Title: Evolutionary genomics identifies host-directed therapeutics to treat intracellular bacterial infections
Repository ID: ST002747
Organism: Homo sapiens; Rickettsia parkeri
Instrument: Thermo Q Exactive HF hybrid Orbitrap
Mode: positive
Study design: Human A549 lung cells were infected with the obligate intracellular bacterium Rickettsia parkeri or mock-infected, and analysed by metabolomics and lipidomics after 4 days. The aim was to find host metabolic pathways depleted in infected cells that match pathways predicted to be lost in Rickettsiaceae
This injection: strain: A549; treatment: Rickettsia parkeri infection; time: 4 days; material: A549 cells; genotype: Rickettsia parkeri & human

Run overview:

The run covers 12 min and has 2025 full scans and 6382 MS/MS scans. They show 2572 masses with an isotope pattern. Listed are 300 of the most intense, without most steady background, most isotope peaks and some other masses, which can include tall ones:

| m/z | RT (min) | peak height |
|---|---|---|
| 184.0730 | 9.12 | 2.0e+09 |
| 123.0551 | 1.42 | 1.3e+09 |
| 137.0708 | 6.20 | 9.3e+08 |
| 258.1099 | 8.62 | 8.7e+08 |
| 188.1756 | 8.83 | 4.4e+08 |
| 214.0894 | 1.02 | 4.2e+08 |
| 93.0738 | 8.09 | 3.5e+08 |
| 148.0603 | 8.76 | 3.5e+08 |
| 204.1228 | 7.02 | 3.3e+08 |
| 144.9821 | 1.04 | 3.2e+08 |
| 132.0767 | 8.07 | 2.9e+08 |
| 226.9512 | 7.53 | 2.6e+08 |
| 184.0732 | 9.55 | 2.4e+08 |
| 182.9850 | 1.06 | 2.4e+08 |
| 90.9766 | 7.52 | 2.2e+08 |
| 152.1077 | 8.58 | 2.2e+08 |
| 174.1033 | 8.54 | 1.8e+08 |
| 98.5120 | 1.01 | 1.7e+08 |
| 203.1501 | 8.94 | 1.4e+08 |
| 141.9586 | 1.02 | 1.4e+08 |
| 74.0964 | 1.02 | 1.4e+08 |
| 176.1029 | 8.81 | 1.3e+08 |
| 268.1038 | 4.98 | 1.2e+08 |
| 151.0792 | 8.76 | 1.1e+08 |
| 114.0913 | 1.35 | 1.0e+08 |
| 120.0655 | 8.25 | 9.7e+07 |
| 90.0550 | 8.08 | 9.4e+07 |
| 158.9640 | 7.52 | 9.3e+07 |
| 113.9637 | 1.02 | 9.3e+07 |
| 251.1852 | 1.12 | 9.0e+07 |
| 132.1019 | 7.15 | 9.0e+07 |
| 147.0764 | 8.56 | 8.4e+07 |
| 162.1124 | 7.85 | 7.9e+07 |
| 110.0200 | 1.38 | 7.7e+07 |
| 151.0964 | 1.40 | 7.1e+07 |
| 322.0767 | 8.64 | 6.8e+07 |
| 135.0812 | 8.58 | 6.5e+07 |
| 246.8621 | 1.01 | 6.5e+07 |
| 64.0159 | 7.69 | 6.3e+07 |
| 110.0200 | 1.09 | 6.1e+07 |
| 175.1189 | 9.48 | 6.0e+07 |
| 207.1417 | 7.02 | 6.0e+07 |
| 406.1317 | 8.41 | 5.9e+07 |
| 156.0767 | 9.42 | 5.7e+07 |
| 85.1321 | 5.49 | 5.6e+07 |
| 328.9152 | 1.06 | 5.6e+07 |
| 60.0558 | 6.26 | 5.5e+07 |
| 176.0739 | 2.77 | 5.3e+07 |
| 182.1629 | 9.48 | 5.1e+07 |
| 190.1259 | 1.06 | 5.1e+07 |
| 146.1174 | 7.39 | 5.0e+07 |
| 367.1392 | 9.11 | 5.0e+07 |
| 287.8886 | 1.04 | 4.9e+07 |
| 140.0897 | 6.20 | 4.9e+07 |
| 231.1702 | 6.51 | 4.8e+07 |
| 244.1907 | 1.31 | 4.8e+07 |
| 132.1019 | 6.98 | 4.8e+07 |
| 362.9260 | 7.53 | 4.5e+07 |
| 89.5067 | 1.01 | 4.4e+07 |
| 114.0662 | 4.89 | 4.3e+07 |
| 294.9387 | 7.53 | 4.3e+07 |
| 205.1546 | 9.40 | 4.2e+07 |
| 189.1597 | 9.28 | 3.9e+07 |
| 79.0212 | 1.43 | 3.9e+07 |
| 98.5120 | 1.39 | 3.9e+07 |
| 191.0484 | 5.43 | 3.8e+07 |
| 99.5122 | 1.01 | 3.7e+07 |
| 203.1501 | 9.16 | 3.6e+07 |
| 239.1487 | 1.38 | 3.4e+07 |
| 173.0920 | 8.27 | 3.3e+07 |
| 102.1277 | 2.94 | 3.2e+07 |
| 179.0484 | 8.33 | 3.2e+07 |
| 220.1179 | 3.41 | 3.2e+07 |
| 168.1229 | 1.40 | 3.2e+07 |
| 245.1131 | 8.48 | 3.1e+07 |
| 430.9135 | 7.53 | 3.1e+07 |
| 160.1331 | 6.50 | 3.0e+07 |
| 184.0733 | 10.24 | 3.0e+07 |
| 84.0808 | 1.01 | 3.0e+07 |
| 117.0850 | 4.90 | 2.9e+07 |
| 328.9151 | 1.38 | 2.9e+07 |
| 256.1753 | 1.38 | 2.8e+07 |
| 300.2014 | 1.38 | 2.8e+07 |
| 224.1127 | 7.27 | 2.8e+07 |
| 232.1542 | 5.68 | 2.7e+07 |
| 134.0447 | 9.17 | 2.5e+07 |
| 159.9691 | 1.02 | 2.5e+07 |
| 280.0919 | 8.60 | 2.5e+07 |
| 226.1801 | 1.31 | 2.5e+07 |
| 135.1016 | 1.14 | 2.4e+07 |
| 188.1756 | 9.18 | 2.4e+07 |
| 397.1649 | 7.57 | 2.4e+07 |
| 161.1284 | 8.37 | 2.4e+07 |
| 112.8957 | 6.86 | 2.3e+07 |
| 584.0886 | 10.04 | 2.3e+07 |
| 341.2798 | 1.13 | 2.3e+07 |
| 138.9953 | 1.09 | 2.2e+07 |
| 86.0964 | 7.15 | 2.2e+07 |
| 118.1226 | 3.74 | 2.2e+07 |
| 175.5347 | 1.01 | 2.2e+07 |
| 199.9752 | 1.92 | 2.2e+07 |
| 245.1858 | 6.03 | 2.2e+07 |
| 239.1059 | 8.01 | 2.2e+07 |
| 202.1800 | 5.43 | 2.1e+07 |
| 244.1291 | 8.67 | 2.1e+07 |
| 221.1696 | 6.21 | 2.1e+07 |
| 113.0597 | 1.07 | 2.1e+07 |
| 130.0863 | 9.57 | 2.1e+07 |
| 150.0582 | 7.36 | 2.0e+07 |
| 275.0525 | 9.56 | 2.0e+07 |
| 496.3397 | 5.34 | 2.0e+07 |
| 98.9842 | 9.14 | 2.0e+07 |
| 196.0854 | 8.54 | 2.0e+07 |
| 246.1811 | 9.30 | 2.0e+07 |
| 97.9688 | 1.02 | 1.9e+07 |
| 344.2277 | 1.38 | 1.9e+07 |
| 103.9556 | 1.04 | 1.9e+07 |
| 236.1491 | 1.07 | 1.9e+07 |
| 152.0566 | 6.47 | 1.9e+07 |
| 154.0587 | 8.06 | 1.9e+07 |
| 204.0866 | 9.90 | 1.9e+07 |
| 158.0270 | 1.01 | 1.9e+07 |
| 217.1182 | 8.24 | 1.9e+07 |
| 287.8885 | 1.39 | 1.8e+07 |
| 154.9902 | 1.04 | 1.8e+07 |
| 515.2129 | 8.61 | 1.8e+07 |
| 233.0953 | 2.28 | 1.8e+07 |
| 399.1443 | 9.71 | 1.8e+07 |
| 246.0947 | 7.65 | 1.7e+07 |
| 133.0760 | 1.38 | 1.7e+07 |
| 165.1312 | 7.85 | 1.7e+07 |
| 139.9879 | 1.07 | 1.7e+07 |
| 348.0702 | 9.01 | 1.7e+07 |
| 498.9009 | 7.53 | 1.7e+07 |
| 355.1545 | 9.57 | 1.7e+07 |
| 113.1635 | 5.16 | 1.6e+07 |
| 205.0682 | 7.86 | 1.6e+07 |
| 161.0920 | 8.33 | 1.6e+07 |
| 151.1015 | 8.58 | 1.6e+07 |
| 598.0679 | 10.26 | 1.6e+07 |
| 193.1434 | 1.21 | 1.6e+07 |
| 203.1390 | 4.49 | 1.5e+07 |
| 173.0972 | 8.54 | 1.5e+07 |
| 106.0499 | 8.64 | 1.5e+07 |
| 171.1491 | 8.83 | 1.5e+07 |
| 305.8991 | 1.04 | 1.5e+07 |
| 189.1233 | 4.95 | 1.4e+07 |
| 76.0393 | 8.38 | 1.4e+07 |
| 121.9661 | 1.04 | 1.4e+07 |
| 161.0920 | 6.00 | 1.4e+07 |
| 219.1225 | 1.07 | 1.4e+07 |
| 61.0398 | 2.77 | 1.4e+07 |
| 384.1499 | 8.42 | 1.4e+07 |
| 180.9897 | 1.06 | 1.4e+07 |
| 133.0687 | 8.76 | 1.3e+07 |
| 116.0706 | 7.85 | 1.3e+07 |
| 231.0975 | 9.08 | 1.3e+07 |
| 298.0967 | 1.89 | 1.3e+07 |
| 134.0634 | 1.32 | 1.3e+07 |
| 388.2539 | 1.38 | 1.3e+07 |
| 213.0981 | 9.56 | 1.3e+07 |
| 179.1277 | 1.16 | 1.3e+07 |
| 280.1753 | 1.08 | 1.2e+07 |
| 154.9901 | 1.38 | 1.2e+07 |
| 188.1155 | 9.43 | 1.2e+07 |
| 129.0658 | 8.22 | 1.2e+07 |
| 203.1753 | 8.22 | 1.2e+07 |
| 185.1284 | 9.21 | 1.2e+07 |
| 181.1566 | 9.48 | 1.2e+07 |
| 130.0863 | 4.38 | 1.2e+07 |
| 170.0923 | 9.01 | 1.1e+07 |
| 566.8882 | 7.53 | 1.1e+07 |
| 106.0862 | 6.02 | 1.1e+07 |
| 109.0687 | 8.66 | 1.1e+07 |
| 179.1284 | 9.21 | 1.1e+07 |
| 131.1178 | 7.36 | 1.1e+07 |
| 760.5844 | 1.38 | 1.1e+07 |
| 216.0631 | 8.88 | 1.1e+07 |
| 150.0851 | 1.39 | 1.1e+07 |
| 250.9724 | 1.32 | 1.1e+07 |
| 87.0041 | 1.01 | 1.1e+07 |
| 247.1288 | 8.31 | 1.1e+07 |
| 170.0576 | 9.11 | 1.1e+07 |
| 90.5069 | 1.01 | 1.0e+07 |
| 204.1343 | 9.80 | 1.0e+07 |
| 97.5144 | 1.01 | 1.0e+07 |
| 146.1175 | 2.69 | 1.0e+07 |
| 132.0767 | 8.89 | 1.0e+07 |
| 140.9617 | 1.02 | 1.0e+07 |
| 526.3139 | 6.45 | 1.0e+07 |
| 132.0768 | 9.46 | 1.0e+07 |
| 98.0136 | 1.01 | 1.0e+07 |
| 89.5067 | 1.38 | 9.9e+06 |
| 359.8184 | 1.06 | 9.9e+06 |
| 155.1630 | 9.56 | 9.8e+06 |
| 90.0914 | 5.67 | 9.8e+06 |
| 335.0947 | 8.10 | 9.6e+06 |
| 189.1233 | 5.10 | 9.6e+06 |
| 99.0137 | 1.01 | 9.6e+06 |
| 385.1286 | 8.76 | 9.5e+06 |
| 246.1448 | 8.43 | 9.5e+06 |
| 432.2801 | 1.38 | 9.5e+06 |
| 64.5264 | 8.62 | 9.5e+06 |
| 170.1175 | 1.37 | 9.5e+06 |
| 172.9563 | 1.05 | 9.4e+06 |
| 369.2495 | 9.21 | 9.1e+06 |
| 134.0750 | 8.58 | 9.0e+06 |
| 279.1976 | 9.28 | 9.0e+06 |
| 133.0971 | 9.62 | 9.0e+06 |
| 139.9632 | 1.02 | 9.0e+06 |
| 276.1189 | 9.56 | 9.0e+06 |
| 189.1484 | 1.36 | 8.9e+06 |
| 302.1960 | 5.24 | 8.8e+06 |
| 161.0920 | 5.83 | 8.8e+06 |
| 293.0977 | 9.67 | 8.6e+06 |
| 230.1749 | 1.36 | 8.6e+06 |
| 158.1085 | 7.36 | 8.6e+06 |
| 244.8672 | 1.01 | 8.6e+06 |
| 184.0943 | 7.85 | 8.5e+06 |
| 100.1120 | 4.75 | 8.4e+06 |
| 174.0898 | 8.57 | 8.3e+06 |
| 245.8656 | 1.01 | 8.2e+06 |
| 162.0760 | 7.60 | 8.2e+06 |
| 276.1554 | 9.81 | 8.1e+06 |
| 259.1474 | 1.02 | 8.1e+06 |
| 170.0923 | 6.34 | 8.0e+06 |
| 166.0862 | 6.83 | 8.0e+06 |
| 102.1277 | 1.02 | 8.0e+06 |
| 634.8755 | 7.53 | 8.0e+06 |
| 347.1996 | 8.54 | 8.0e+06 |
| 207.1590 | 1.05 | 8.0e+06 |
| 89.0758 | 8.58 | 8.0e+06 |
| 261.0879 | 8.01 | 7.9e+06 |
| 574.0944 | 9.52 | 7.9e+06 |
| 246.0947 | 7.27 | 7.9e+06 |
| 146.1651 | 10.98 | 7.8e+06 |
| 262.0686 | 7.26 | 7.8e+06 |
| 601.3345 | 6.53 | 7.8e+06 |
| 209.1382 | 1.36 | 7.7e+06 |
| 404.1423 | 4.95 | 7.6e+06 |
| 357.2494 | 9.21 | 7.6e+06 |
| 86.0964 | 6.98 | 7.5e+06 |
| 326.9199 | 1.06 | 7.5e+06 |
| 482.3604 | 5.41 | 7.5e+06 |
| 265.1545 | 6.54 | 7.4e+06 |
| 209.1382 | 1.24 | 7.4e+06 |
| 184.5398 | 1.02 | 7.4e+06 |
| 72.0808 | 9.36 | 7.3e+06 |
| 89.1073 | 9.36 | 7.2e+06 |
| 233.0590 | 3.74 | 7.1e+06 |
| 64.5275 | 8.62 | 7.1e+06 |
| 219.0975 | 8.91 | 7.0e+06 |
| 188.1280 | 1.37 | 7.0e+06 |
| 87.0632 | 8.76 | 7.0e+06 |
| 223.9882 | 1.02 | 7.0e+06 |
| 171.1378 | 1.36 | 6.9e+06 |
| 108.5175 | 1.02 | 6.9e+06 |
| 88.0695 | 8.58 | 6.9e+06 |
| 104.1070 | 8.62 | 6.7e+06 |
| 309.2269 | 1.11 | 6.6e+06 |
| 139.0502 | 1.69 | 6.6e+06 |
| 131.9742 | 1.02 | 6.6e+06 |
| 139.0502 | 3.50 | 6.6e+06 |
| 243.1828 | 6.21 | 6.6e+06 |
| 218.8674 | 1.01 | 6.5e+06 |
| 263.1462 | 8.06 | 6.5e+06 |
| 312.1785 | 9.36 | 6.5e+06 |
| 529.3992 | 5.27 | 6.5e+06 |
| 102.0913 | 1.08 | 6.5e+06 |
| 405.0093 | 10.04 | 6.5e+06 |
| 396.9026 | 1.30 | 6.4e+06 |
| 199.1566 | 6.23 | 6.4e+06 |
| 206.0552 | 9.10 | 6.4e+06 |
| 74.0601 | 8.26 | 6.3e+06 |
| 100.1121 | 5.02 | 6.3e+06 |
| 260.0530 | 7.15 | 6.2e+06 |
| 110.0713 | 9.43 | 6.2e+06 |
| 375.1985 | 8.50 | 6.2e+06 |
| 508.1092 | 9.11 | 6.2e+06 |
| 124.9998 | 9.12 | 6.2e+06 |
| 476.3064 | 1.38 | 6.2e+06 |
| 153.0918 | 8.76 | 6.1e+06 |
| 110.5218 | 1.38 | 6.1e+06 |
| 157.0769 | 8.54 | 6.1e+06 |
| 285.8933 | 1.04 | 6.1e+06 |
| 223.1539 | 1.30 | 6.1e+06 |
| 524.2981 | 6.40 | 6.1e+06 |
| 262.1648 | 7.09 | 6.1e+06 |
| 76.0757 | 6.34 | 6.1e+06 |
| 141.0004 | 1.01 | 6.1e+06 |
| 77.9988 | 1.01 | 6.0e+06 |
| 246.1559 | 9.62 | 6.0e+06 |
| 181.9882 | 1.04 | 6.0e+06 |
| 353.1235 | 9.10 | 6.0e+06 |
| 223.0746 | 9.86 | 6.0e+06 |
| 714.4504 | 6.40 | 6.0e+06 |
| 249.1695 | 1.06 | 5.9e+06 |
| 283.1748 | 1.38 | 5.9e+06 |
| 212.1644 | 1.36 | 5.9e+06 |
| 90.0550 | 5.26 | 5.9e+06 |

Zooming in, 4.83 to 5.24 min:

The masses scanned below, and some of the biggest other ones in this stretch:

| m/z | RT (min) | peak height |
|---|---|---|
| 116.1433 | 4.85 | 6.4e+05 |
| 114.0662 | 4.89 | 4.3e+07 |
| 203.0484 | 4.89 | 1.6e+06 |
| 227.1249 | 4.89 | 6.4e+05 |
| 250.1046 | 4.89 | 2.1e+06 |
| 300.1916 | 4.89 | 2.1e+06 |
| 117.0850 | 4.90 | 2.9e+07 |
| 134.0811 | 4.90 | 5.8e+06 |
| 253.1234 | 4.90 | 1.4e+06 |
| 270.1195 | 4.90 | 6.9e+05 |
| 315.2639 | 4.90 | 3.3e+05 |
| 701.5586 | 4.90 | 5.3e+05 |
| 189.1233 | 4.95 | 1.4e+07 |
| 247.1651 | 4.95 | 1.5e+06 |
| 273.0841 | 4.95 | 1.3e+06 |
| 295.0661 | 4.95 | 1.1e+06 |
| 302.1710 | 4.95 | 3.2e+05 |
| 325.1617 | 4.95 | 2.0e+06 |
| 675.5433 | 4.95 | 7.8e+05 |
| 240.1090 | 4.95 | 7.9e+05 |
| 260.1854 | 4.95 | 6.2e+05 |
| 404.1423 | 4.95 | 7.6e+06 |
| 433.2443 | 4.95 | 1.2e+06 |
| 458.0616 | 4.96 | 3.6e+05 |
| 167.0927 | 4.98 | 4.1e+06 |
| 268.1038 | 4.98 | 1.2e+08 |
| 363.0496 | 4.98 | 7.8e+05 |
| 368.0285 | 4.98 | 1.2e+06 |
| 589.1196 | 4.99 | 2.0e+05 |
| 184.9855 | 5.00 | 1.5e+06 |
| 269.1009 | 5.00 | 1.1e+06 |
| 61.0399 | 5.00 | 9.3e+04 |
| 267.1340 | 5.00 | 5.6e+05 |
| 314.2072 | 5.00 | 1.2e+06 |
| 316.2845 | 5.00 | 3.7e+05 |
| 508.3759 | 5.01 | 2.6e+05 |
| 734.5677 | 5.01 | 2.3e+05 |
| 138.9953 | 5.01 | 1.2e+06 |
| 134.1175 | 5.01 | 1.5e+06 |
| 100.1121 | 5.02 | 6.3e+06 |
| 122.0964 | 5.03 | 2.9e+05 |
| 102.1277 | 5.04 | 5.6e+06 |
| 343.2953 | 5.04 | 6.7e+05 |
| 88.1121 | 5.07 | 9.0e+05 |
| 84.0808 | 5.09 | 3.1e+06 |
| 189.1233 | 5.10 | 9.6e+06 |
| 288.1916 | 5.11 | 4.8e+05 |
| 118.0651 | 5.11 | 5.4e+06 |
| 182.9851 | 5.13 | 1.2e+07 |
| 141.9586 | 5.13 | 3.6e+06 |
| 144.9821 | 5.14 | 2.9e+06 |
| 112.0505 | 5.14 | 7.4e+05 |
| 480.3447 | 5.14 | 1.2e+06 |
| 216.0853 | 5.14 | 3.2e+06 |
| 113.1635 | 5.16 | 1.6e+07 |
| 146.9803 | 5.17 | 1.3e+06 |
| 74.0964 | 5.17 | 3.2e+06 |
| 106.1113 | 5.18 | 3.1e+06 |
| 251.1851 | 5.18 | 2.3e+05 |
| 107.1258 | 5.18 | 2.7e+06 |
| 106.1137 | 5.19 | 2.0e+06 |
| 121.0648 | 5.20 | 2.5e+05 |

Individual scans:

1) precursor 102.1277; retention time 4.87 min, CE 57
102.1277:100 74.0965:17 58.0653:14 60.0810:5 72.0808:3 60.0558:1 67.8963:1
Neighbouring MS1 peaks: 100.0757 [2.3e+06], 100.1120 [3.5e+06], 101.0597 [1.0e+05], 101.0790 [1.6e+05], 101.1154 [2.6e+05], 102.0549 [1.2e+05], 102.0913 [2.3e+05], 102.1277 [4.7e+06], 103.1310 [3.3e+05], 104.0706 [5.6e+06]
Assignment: Ion formula C6H16N+; adduct and structure open. Estimated probability 1.00. Class: Organonitrogen compounds.
Annotated peaks: 58.0653 C3H8N+ (C3H8 lost); 60.0810 C3H10N+ (C3H6 lost); 72.0808 C4H10N+ (C2H6 lost); 74.0965 C4H12N+ (C2H4 lost); 102.1277 C6H16N+ precursor

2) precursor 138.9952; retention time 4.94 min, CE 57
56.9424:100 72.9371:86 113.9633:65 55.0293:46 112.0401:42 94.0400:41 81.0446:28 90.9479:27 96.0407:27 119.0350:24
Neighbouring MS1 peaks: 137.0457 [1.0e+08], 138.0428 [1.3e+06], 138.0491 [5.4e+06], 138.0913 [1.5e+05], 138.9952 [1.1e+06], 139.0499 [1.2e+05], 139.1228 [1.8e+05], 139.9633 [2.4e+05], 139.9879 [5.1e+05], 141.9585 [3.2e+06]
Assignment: Likely inorganic or metal-containing ion. Estimated probability 0.80.

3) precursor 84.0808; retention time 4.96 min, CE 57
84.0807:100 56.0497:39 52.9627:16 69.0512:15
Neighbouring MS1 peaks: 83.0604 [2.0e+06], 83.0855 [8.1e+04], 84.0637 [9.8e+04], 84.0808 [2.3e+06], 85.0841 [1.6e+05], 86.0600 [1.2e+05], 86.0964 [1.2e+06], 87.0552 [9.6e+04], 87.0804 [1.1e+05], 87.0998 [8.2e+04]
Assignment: C5H10N+; most likely C5H9N as [M+H]+. No structure assigned. Estimated probability 0.77.
Annotated peaks: 56.0497 C3H6N+ (C2H4 lost); 84.0807 C5H10N+ precursor
Ranked candidates for C5H9N [M+H]+: Pentanenitrile, CCCCC#N: 0.16; 2-Methylbutyronitrile, CCC(C)C#N: 0.05; 1-methyl-1-azaspiro[2.2]pentane, CN1CC12CC2: 0.03; not listed: 0.76

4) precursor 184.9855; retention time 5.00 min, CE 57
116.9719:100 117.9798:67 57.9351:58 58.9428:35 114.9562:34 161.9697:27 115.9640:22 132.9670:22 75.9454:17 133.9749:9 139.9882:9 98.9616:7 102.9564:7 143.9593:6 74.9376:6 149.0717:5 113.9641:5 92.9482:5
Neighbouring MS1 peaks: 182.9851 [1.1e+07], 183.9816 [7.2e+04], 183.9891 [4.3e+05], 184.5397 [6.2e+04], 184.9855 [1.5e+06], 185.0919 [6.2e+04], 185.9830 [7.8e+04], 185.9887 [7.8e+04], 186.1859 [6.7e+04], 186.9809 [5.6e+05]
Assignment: Likely inorganic or metal-containing ion. Estimated probability 0.80.

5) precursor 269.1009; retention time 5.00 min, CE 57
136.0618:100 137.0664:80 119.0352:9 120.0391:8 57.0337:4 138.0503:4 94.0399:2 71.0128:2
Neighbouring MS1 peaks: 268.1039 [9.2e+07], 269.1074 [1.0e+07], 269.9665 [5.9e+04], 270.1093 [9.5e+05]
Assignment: Fragments with one fitting formula: 136.0618 C5H6N5+, 119.0352 C5H3N4+. Commonly read as 136.0618 (protonated adenine), though other structures fit. No confident formula. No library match. The spectrum may be mixed.

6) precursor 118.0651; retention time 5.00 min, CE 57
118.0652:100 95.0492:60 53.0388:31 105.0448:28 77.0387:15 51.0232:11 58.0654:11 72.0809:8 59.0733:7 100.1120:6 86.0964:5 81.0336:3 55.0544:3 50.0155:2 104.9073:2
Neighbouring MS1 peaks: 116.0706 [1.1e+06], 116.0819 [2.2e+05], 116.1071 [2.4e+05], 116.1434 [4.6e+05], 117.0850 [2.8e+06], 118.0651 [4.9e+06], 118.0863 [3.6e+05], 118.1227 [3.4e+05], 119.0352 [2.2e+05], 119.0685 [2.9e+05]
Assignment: Ion formula C8H8N+; adduct and structure open.

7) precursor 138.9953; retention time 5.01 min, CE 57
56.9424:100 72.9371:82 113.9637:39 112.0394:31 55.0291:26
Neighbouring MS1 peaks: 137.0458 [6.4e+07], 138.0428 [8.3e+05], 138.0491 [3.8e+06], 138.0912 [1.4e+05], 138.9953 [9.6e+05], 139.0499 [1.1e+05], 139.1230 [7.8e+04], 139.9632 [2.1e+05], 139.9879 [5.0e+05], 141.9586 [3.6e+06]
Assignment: Likely inorganic or metal-containing ion. Estimated probability 0.65.

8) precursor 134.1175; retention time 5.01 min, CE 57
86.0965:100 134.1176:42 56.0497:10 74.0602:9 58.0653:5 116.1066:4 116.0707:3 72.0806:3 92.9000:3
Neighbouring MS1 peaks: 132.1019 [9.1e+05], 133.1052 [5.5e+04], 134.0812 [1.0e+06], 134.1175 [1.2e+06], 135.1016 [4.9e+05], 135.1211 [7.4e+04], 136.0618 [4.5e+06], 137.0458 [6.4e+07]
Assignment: Ion formula C6H16NO2+; adduct and structure open. Estimated probability 1.00. Class: Organonitrogen compounds.
Annotated peaks: 56.0497 C3H6N+; 58.0653 C3H8N+ (C3H8O2 lost); 74.0602 C3H8NO+ (C3H8O lost); 86.0965 C5H12N+ (CH4O2 lost); 134.1176 C6H16NO2+ precursor

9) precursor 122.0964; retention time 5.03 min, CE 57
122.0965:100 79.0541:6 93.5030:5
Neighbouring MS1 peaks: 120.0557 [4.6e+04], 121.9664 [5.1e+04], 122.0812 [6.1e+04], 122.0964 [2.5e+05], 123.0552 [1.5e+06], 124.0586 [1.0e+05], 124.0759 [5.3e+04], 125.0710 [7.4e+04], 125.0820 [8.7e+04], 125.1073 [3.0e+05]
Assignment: Ion formula C8H12N+; adduct and structure open. A better scan would help confirm this. Estimated probability 0.98.
Annotated peaks: 79.0541 C6H7+ (C2H5N lost); 122.0965 C8H12N+ precursor

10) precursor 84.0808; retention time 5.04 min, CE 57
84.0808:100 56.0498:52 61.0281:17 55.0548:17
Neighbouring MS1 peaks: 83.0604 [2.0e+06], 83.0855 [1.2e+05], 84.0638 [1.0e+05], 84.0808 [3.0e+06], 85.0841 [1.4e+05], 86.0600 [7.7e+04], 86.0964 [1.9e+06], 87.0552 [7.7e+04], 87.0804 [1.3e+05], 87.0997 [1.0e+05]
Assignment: C5H10N+; most likely C5H9N as [M+H]+. No structure assigned. Estimated probability 0.85.
Annotated peaks: 55.0548 C4H7+ (CH3N lost); 56.0498 C3H6N+ (C2H4 lost); 84.0808 C5H10N+ precursor
Ranked candidates for C5H9N [M+H]+: Pentanenitrile, CCCCC#N: 0.19; 2-methyl-1-azabicyclo[1.1.1]pentane, CC1C2CN1C2: 0.09; 2-Methylbutyronitrile, CCC(C)C#N: 0.05; not listed: 0.67

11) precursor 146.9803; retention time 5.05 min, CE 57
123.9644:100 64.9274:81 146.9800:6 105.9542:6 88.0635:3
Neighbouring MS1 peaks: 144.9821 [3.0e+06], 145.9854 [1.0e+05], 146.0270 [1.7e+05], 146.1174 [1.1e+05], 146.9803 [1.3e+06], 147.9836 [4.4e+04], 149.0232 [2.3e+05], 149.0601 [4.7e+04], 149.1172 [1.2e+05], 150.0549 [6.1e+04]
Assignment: Likely inorganic or metal-containing ion. Estimated probability 0.80.

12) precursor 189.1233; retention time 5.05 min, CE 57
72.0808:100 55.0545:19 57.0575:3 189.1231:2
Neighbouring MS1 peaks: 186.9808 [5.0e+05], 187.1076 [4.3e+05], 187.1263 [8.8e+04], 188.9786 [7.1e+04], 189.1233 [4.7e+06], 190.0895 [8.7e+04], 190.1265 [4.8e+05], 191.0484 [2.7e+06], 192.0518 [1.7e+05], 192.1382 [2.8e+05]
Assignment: Tentatively Val-L-Ala, CC(NC(=O)C(N)C(C)C)C(=O)O or a related isomer (C8H16N2O3, [M+H]+). Estimated probability 0.59.
Annotated peaks: 55.0545 C4H7+ (C4H10N2O3 lost); 72.0808 C4H10N+ (C4H7NO3 lost); 189.1231 C8H17N2O3+ precursor

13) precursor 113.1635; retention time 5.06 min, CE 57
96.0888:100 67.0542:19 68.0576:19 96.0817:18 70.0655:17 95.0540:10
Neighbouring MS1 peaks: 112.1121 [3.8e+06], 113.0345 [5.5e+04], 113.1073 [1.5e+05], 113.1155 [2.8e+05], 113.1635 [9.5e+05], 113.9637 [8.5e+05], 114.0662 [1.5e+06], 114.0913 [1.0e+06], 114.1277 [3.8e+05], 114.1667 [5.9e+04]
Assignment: No confident formula. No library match.

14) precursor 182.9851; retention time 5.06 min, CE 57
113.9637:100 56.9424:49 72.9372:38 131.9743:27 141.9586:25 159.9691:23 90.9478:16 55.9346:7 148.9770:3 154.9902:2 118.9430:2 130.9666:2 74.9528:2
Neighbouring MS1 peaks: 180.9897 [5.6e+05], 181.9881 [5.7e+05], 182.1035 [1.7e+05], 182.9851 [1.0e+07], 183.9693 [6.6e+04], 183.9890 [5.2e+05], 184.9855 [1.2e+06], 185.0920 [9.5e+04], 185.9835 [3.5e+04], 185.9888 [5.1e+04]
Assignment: Likely inorganic or metal-containing ion. Estimated probability 0.80.

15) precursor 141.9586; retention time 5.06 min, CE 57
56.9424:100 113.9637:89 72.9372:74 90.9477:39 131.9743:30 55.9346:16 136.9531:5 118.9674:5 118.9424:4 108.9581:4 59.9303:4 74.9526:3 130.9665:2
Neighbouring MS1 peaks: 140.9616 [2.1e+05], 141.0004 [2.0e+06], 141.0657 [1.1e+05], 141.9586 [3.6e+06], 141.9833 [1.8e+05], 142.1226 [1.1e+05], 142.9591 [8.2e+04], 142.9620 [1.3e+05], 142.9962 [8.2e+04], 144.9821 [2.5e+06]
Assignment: Likely inorganic or metal-containing ion. Estimated probability 0.80.

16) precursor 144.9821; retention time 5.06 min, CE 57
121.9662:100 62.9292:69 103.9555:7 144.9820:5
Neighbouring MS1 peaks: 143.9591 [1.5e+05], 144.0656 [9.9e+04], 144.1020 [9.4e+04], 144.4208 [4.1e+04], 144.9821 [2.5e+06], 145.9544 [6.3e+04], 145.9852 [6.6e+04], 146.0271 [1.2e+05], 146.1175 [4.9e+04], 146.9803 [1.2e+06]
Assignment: Likely inorganic or metal-containing ion. Estimated probability 0.80.

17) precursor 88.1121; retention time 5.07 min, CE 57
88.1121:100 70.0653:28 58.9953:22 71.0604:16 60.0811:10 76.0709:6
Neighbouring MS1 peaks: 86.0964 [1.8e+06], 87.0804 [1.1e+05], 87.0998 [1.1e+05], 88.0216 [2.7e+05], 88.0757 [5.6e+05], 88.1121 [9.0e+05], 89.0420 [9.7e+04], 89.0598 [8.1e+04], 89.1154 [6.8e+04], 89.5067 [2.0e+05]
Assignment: Ion formula C5H14N+; adduct and structure open. A better scan would help confirm this.

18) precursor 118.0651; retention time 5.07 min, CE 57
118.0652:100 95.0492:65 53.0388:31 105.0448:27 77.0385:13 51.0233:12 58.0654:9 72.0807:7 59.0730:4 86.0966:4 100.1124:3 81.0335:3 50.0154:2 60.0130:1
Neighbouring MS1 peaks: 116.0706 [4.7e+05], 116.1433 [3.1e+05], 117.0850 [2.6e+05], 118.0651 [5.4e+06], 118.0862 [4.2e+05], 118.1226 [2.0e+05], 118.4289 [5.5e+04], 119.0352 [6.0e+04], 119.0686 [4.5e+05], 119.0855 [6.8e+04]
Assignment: Ion formula C8H8N+; adduct and structure open.

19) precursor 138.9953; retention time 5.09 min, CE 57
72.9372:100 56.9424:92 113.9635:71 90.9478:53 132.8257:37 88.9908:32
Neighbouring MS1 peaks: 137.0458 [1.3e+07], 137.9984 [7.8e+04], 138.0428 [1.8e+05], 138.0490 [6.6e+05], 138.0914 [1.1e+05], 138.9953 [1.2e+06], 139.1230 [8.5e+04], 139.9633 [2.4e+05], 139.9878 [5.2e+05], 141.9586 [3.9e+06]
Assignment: Likely inorganic or metal-containing ion. Estimated probability 0.80.

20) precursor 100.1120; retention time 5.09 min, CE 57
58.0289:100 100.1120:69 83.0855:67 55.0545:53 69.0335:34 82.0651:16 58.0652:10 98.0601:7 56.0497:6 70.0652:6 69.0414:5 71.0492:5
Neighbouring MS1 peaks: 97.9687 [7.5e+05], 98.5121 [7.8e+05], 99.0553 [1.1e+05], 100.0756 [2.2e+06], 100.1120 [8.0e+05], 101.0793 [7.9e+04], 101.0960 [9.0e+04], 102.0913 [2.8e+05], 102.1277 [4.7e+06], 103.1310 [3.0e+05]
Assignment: Ion formula C6H14N+; adduct and structure open. A better scan would help confirm this. The spectrum may be mixed.

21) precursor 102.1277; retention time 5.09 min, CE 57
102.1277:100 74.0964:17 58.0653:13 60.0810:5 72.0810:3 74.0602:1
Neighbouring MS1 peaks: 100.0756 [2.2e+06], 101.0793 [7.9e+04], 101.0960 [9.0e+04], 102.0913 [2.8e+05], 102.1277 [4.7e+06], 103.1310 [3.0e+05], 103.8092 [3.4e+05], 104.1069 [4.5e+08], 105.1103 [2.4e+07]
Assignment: [M+H]+ of C6H15N, probably Triethylamine, CCN(CC)CC. Estimated probability 0.76. Class: Organonitrogen compounds.
Annotated peaks: 58.0653 C3H8N+ (C3H8 lost); 60.0810 C3H10N+ (C3H6 lost); 72.0810 C4H10N+ (C2H6 lost); 74.0964 C4H12N+ (C2H4 lost); 102.1277 C6H16N+ precursor
Ranked candidates for C6H15N [M+H]+: Triethylamine, CCN(CC)CC: 0.76; not listed: 0.24

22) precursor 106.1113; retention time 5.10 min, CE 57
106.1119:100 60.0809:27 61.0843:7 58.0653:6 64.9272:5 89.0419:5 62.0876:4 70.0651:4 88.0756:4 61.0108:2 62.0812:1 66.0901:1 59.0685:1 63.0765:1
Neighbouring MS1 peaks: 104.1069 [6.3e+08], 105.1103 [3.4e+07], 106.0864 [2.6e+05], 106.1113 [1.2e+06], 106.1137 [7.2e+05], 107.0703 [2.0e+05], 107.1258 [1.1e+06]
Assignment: Fragments with one fitting formula: 60.0809 C3H10N+. No confident formula. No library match.

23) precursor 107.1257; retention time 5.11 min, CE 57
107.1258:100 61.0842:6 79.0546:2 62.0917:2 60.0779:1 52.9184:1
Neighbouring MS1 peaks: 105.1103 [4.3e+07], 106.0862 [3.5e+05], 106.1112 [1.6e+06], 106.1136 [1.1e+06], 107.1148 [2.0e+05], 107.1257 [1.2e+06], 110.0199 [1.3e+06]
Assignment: Precursor loses C2H6O to 61.0842. No confident formula. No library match.

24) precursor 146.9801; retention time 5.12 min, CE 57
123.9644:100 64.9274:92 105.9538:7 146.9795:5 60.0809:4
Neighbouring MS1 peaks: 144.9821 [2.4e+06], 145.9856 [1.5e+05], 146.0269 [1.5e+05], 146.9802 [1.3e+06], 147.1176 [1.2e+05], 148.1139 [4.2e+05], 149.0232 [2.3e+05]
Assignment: Likely inorganic or metal-containing ion. Estimated probability 0.80.

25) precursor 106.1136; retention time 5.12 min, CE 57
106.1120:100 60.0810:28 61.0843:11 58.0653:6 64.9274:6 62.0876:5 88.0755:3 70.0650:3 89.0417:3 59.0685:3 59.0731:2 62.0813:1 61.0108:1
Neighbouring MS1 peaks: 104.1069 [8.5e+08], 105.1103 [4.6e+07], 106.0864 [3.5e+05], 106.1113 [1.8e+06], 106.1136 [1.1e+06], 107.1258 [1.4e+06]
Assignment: [M]+ of C5H14NO, probably Choline, C[N+](C)(C)CCO. Estimated probability 0.87. Class: Organonitrogen compounds. What was isolated is the M+2 isotope of that ion.

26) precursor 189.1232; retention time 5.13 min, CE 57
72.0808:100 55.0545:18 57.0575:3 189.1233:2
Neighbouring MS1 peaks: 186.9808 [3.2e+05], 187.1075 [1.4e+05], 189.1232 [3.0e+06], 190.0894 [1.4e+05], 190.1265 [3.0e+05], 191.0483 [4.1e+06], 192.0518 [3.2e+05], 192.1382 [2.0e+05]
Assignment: Tentatively Val-L-Ala, CC(NC(=O)C(N)C(C)C)C(=O)O or a related isomer (C8H16N2O3, [M+H]+). Estimated probability 0.59.
Annotated peaks: 55.0545 C4H7+ (C4H10N2O3 lost); 72.0808 C4H10N+ (C4H7NO3 lost); 189.1233 C8H17N2O3+ precursor

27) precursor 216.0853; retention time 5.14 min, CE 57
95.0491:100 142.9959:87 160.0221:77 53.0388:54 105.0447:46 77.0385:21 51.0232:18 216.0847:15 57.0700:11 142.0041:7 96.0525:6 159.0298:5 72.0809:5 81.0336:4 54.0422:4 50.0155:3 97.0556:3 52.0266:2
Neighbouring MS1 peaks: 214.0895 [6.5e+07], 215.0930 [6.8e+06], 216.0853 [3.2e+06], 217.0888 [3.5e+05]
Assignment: Precursor loses C4H8 to 160.0221. Fragments with one fitting formula: 105.0447 C6H5N2+, 95.0491 C6H7O+, 77.0385 C6H5+, 57.0700 C4H9+, 53.0388 C4H5+, 51.0232 C4H3+. No confident formula. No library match.

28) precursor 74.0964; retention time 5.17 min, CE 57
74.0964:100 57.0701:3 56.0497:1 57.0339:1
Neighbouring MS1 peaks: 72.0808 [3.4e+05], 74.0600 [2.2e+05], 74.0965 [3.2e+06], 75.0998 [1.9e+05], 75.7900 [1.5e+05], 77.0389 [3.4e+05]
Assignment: Ion formula C4H12N+; adduct and structure open. Estimated probability 1.00. Class: Organonitrogen compounds. May be an in-source fragment.
Annotated peaks: 57.0701 C4H9+ (NH3 lost); 74.0964 C4H12N+ precursor

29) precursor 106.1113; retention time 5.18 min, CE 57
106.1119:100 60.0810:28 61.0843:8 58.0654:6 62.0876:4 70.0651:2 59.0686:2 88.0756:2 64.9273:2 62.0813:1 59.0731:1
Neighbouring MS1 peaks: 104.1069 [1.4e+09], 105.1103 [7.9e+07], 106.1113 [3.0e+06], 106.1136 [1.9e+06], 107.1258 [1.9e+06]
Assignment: Fragments with one fitting formula: 60.0810 C3H10N+. No confident formula. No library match.

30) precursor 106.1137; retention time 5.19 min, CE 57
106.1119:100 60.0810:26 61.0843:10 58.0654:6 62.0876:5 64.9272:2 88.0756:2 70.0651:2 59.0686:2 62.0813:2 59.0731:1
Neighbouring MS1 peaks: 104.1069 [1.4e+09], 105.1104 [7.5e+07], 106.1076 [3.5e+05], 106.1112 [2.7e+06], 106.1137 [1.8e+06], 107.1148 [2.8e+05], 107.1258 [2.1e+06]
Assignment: [M]+ of C5H14NO, probably Choline, C[N+](C)(C)CCO. Estimated probability 0.87. Class: Organonitrogen compounds. What was isolated is the M+2 isotope of that ion.

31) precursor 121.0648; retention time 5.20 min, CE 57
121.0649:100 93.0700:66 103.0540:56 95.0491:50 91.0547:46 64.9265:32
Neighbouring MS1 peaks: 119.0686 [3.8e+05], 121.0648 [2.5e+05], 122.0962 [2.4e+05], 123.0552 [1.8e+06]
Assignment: Ion formula C8H9O+; adduct and structure open. Estimated probability 1.00.
Annotated peaks: 91.0547 C7H7+ (CH2O lost); 93.0700 C7H9+ (CO lost); 95.0491 C6H7O+ (C2H2 lost); 103.0540 C8H7+ (H2O lost); 121.0649 C8H9O+ precursor

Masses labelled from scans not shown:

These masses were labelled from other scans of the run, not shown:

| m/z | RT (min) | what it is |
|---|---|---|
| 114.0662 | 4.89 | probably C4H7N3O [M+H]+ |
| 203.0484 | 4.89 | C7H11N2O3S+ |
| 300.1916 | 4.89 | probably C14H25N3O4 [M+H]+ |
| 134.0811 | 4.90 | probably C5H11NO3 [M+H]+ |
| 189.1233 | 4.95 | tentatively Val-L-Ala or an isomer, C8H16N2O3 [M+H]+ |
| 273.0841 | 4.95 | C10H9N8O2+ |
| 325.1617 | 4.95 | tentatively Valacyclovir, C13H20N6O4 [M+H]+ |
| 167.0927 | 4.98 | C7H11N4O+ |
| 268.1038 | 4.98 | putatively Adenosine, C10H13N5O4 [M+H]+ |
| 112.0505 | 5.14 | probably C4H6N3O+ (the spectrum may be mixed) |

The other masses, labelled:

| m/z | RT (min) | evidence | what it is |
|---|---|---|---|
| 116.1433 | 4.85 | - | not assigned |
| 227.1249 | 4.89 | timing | probably [2M+H]+ of the molecule that gives 114.0662 (C4H7N3O) |
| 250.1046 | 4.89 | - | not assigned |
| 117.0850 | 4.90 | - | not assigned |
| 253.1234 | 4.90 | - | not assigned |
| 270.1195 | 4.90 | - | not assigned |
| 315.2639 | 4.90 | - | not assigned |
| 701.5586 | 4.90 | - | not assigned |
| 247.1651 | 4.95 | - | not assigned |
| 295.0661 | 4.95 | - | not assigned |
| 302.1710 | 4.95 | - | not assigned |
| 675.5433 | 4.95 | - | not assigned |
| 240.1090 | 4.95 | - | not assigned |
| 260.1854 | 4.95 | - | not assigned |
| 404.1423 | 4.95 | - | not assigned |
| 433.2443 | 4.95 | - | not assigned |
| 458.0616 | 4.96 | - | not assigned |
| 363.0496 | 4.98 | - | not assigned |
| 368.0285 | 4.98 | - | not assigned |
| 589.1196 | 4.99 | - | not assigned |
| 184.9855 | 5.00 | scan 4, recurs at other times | probably an inorganic or metal-containing ion (perhaps background, or a peak's tail) |
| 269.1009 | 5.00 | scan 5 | not assigned |
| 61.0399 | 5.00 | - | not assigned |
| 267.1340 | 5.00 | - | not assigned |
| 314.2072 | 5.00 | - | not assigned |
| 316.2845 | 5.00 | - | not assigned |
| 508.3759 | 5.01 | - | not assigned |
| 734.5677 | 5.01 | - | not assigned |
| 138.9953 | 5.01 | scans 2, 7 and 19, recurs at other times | probably an inorganic or metal-containing ion (perhaps background, or a peak's tail) |
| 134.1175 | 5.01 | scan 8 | C6H16NO2+ |
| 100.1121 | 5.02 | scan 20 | probably C6H14N+ (the spectrum may be mixed) |
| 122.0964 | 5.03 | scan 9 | probably C8H12N+ |
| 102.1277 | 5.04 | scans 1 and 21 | likely Triethylamine, C6H15N [M+H]+, usually a lab contaminant |
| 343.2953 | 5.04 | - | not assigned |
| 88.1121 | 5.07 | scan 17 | probably C5H14N+ |
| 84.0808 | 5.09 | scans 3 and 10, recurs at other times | probably C5H9N [M+H]+ (perhaps background, or a peak's tail) |
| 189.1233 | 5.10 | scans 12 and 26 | tentatively Val-L-Ala or an isomer, C8H16N2O3 [M+H]+ |
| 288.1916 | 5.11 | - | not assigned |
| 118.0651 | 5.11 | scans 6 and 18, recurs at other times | probably C8H8N+ (perhaps background, or a peak's tail) |
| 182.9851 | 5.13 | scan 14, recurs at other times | probably an inorganic or metal-containing ion (perhaps background, or a peak's tail) |
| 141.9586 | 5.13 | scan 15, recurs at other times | probably an inorganic or metal-containing ion (perhaps background, or a peak's tail) |
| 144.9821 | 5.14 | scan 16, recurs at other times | probably an inorganic or metal-containing ion (perhaps background, or a peak's tail) |
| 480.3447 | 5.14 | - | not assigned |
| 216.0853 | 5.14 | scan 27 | not assigned |
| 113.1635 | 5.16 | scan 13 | not assigned |
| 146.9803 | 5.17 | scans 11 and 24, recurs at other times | probably an inorganic or metal-containing ion (perhaps background, or a peak's tail) |
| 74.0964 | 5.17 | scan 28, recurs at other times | C4H12N+ (perhaps background, or a peak's tail) |
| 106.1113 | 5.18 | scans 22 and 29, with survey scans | probably an isotope peak of 104.1069 |
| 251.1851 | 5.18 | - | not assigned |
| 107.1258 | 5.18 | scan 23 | not assigned |
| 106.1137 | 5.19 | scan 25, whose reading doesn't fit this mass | not assigned |
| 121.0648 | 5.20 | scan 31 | C8H9O+ |

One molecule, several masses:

- At 4.89 min, 2 masses probably come from one molecule, C4H7N3O: 114.0662 [M+H]+ and 227.1249 [2M+H]+.